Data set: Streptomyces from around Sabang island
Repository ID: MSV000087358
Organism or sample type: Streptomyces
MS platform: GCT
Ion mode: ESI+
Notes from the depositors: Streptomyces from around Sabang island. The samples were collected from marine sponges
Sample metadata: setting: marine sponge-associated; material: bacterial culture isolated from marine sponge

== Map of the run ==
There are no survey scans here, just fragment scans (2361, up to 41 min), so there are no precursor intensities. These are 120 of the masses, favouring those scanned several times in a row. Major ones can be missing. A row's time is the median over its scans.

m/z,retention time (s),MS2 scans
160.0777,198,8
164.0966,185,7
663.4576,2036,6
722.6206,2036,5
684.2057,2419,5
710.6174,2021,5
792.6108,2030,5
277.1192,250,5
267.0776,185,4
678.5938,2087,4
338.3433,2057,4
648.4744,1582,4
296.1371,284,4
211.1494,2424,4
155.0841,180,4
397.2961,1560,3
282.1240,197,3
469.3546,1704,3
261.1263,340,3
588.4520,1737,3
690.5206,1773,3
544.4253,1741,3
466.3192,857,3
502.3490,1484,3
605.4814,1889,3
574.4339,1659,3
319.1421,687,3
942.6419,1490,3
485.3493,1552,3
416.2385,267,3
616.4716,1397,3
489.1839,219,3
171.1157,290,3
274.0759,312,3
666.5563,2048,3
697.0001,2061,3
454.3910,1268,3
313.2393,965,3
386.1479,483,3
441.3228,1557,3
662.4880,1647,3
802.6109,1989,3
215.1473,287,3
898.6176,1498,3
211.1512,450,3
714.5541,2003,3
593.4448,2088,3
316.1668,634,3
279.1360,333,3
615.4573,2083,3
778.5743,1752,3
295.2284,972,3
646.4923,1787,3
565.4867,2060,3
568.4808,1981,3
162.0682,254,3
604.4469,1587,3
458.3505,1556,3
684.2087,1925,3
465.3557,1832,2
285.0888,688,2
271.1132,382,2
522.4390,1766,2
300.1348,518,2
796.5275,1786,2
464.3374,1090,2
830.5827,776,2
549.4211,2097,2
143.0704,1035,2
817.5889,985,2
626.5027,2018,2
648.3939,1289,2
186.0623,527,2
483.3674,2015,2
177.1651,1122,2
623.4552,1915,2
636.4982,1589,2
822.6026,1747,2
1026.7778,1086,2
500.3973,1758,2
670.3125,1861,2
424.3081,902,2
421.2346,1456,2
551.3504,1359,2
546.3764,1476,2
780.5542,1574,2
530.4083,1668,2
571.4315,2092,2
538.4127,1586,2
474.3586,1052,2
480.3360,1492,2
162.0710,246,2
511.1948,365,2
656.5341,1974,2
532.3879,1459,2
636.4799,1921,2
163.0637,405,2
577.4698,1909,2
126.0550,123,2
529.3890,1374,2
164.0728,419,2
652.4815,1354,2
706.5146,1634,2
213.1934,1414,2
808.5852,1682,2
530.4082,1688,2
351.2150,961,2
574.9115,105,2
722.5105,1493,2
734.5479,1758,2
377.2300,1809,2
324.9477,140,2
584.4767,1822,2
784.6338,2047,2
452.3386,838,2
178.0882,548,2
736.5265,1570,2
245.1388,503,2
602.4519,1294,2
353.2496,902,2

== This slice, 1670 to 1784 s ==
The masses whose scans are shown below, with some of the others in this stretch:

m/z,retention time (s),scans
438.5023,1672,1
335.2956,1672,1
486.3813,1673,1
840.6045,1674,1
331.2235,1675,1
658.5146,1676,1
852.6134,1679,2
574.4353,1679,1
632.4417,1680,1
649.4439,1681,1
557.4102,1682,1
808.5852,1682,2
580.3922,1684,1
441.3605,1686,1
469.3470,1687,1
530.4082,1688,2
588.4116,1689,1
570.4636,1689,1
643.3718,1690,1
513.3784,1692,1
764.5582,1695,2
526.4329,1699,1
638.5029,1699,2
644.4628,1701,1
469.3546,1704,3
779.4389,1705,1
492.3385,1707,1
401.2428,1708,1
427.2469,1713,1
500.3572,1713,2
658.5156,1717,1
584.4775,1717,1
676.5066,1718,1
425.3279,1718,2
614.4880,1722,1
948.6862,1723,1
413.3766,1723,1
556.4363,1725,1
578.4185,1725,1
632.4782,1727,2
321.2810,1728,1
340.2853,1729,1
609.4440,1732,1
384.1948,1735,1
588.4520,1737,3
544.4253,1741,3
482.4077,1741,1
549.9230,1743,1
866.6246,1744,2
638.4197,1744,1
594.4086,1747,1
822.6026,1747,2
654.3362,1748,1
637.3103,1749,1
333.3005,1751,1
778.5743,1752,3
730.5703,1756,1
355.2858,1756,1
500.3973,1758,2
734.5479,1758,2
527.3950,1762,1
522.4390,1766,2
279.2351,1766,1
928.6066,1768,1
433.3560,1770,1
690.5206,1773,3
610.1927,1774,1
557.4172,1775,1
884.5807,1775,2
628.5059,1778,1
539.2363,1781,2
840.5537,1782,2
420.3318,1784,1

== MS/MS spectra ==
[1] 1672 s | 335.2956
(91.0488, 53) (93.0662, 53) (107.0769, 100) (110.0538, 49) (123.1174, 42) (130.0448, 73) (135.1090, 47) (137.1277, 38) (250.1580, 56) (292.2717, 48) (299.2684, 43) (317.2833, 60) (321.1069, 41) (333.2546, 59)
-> Precursor loses H2O to 317.2833. Low-mass fragments fit 123.1174 C9H15+. No formula scored well. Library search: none.

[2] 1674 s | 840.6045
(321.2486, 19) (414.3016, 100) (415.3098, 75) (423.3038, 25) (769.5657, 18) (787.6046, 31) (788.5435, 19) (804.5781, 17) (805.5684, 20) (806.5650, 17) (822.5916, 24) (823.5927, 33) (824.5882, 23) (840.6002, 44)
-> Precursor loses H2O to 822.5916, H2O + NH3 to 805.5684, 2 H2O to 804.5781. No formula scored well. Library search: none.

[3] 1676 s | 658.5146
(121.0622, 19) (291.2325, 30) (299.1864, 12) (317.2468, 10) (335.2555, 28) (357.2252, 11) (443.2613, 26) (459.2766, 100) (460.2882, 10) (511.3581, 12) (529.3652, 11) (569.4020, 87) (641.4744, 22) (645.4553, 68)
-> Best ion formula, uncertain: C33H72NO11+. The call may need more than this one scan.

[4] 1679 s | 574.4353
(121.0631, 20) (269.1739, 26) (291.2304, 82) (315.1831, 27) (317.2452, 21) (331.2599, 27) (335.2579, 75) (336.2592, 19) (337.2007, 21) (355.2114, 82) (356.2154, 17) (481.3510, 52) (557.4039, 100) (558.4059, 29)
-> Best ion formula, uncertain: C31H60NO8+.

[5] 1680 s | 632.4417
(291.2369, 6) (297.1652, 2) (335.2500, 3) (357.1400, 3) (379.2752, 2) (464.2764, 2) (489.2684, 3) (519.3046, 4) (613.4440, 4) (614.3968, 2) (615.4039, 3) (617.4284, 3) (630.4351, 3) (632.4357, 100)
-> No formula scored well. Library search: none.

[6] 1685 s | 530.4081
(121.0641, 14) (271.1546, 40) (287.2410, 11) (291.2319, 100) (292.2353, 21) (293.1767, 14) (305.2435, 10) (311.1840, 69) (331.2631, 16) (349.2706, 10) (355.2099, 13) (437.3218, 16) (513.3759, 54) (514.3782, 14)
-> Best ion formula, uncertain: C29H56NO7+.

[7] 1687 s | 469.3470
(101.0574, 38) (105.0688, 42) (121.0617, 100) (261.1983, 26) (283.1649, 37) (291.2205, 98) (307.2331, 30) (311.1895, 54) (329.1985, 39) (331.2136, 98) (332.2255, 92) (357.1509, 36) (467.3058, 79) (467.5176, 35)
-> No formula scored well. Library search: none.

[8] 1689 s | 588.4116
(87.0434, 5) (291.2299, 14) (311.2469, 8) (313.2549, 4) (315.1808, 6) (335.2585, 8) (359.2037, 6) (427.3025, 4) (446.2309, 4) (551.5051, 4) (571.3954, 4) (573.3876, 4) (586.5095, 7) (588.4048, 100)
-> Low-mass fragments fit 87.0434 C4H7O2+. No formula scored well. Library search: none.

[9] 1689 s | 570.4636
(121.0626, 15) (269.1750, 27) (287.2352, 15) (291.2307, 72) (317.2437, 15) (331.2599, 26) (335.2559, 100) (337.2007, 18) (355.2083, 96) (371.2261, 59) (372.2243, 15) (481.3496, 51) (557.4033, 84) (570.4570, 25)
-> No formula scored well. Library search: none.

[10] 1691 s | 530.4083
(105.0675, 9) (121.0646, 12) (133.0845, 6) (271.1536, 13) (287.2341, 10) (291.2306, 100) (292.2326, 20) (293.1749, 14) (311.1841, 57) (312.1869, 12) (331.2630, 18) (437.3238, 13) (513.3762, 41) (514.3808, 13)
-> Best ion formula, uncertain: C29H56NO7+. (p = 0.78).
Fragment ions:
- 121.0646 C8H9O+
- 271.1536 C14H23O5+
- 291.2306 C19H31O2+
- 513.3762 C29H53O7+ loss of NH3

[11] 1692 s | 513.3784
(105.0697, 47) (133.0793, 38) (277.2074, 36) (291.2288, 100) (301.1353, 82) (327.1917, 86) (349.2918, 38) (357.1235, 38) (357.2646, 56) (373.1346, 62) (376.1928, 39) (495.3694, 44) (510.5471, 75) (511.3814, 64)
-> Best ion formula, uncertain: C29H53O7+. This ion alone may not settle the call. Some main peaks are unassigned, so the spectrum may be mixed.

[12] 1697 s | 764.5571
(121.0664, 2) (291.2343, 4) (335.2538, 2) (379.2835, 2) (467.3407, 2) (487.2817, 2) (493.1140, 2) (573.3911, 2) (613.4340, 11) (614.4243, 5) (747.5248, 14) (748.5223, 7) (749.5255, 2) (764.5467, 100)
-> Precursor loses NH3 to 747.5248. No formula scored well. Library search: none.

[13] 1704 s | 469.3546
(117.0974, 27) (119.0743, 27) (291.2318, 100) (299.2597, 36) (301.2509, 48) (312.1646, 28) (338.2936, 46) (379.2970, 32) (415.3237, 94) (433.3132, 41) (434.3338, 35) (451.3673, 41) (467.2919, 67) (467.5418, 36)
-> Best ion formula, uncertain: C27H49O6+. Some main peaks are unassigned, so the spectrum may be mixed.

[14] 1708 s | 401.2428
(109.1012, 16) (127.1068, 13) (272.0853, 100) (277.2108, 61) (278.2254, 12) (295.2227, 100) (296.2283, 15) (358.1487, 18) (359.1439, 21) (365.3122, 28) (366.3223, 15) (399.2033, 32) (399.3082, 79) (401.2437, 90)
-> Low-mass fragments fit 109.1012 C8H13+. No formula scored well. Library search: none.

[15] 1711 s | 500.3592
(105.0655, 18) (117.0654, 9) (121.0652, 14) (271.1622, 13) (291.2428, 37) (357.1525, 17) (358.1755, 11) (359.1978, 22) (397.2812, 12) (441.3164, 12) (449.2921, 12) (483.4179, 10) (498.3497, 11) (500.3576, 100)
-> Low-mass fragments fit 117.0654 C4H9N2O2+, 105.0655 C3H9N2O2+. No formula scored well. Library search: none.

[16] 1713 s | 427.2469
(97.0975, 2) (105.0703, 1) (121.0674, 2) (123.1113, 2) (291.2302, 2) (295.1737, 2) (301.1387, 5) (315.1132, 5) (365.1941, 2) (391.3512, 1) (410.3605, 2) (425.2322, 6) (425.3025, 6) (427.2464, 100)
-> Best ion formula, uncertain: C24H36NaO5+.

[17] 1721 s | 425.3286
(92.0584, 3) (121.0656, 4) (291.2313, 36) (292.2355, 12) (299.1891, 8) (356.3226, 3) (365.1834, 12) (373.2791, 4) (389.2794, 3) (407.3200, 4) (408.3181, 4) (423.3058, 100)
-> No formula scored well. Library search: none.

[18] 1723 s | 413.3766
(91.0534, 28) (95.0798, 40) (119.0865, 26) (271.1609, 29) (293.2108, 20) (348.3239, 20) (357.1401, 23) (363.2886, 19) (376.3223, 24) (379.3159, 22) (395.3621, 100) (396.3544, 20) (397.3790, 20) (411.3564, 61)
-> Best ion formula, uncertain: C24H49N2O3+.

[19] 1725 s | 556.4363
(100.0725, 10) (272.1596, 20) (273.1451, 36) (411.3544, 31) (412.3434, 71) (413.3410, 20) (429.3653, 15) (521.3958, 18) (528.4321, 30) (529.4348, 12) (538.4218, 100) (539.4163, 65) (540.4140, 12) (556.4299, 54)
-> Precursor loses H2O to 538.4218, H2O + NH3 to 521.3958. No formula scored well. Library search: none.

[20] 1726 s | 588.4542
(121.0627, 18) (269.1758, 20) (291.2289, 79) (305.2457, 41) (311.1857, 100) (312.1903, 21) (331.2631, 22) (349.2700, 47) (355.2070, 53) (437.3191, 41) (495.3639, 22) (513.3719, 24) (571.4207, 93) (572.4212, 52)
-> Best ion formula, uncertain: C32H62NO8+.

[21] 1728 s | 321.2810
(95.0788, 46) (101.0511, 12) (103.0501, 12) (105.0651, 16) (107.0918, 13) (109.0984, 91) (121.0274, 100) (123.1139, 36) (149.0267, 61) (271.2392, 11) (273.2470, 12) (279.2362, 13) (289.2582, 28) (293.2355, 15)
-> Low-mass fragments fit 105.0651 C3H9N2O2+, 103.0501 C3H7N2O2+. No formula scored well. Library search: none.

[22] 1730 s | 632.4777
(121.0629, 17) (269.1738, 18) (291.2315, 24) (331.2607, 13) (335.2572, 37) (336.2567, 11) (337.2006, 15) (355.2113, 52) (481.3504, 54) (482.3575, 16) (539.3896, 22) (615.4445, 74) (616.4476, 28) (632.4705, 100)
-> Best ion formula, uncertain: C34H66NO9+. (p = 0.59).
Fragment ions:
- 269.1738 C15H25O4+
- 291.2315 C19H31O2+
- 335.2572 C21H35O3+
- 336.2567 C20H34NO3+
- 337.2006 C19H29O5+
- 615.4445 C34H63O9+ loss of NH3
- 632.4705 C34H66NO9+ precursor

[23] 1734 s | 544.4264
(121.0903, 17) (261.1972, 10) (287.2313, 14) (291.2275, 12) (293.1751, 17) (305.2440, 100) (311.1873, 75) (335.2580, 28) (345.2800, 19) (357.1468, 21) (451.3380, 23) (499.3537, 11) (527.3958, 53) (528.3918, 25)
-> Best ion formula, uncertain: C30H58NO7+. This scan alone may not settle the call. Some main peaks are unassigned, so the spectrum may be mixed.

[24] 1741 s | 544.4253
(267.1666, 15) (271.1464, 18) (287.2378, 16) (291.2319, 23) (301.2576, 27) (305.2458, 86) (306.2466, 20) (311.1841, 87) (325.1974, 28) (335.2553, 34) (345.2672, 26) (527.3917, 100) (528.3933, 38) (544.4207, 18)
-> Best ion formula, uncertain: C30H58NO7+. Some main peaks are unassigned, so the spectrum may be mixed.

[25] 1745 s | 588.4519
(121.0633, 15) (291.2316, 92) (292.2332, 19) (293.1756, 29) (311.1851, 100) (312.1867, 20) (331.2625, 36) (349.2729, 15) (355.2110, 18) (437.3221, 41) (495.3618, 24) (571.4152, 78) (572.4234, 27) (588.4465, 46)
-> C32H62NO8+; most likely C32H58O8 as [M+NH4]+. No structure assigned.

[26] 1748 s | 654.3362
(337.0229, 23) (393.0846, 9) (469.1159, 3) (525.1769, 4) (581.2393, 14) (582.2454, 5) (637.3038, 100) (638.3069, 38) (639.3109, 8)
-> Best ion formula, uncertain: C33H54NO8P2+. The call may need more than this one scan. (p = 0.64).
Fragment ions:
- 393.0846 C15H23O8P2+
- 637.3038 C33H51O8P2+ loss of NH3

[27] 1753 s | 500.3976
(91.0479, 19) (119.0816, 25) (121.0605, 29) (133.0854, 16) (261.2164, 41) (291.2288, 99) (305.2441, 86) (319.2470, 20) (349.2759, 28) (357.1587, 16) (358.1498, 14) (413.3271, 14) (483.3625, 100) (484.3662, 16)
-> Low-mass fragments fit 119.0816 C4H11N2O2+. No formula scored well. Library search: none.

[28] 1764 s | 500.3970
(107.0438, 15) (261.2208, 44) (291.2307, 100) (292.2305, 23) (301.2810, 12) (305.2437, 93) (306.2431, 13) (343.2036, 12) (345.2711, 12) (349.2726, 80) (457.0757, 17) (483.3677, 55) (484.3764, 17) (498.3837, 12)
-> Best ion formula, uncertain: C28H54NO6+. Some main peaks are unassigned, so the spectrum may be mixed.

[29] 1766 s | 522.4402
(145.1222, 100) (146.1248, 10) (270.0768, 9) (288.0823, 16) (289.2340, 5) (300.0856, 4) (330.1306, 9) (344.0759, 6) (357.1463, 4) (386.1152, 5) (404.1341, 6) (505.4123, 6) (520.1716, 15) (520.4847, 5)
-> Formula candidates: C28H60NO7+, score 0.19. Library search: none.

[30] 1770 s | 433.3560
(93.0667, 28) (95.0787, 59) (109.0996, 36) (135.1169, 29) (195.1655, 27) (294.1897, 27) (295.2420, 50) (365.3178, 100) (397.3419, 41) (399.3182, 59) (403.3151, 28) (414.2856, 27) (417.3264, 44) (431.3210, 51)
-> Low-mass fragments fit 135.1169 C10H15+. No formula scored well. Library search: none.

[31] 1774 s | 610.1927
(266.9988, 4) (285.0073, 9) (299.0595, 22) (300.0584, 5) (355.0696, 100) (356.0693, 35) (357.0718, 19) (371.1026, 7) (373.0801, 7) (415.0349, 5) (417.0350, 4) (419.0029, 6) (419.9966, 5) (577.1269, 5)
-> Likely siloxane background ion. (p = 0.95)

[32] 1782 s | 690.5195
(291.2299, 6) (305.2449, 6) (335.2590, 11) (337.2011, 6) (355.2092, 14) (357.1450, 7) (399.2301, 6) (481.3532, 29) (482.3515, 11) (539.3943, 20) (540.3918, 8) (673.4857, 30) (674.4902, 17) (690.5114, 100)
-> Best ion formula, uncertain: C37H72NO10+. (p = 0.51).
Fragment ions:
- 335.2590 C21H35O3+
- 337.2011 C19H29O5+
- 355.2092 C26H27O+
- 673.4857 C37H69O10+ loss of NH3
- 674.4902 C36H68NO10+ loss of CH4
- 690.5114 C37H72NO10+ precursor

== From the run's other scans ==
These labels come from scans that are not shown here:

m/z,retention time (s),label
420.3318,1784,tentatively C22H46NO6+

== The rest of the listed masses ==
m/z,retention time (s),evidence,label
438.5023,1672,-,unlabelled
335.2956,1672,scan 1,unlabelled
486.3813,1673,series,"probably a PEG-type polymer or detergent, in a series with steps of C2H4O"
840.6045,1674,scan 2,unlabelled
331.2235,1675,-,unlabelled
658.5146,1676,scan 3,tentatively C33H72NO11+
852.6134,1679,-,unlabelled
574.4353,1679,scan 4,tentatively C31H60NO8+
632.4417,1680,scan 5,unlabelled
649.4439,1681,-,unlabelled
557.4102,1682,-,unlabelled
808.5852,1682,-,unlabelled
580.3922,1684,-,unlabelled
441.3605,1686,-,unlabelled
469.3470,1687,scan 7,unlabelled
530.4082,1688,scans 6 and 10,"tentatively C29H56NO7+, in a PEG-type series, so probably a contaminant"
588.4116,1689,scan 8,unlabelled
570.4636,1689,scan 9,unlabelled
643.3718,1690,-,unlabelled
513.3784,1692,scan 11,tentatively C29H53O7+ (the spectrum may be mixed)
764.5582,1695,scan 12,unlabelled
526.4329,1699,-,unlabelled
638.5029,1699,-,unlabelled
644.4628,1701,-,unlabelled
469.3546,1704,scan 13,tentatively C27H49O6+ (the spectrum may be mixed)
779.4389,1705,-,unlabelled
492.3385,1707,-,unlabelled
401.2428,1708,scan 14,unlabelled
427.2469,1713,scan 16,tentatively C24H36NaO5+
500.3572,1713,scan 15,unlabelled
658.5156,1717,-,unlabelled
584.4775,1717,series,"probably a PEG-type polymer or detergent, in a series with steps of C2H4O"
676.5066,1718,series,"probably a PEG-type polymer or detergent, in a series with steps of C2H4O"
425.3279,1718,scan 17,unlabelled
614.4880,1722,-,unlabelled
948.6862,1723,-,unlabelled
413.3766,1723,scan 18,tentatively C24H49N2O3+
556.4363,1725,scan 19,unlabelled
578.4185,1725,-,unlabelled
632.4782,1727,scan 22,"tentatively C34H66NO9+, in a PEG-type series, so probably a contaminant"
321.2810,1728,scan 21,unlabelled
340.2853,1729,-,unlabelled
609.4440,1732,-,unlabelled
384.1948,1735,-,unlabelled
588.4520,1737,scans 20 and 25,"probably C32H58O8 [M+NH4]+, in a PEG-type series, so probably a contaminant"
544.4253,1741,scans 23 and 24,"tentatively C30H58NO7+ (the spectrum may be mixed), in a PEG-type series, so probably a contaminant"
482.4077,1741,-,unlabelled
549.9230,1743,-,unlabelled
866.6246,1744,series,"probably a PEG-type polymer or detergent, in a series with steps of C2H4O"
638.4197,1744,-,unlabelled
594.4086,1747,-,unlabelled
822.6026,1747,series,"probably a PEG-type polymer or detergent, in a series with steps of C2H4O"
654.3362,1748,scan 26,tentatively C33H54NO8P2+
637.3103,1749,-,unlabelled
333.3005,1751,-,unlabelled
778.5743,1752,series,"probably a PEG-type polymer or detergent, in a series with steps of C2H4O"
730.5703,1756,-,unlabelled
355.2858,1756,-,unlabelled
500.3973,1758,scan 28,"tentatively C28H54NO6+ (the spectrum may be mixed), in a PEG-type series, so probably a contaminant"
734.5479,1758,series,"probably a PEG-type polymer or detergent, in a series with steps of C2H4O"
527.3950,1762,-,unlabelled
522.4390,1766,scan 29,unlabelled
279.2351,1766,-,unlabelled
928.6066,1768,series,"probably a PEG-type polymer or detergent, in a series with steps of C2H4O"
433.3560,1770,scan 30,unlabelled
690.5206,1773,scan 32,"tentatively C37H72NO10+, in a PEG-type series, so probably a contaminant"
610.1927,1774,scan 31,probably a siloxane background ion
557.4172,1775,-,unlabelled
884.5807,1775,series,"probably a PEG-type polymer or detergent, in a series with steps of C2H4O"
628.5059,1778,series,"probably a PEG-type polymer or detergent, in a series with steps of C2H4O"
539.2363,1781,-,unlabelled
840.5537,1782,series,"probably a PEG-type polymer or detergent, in a series with steps of C2H4O"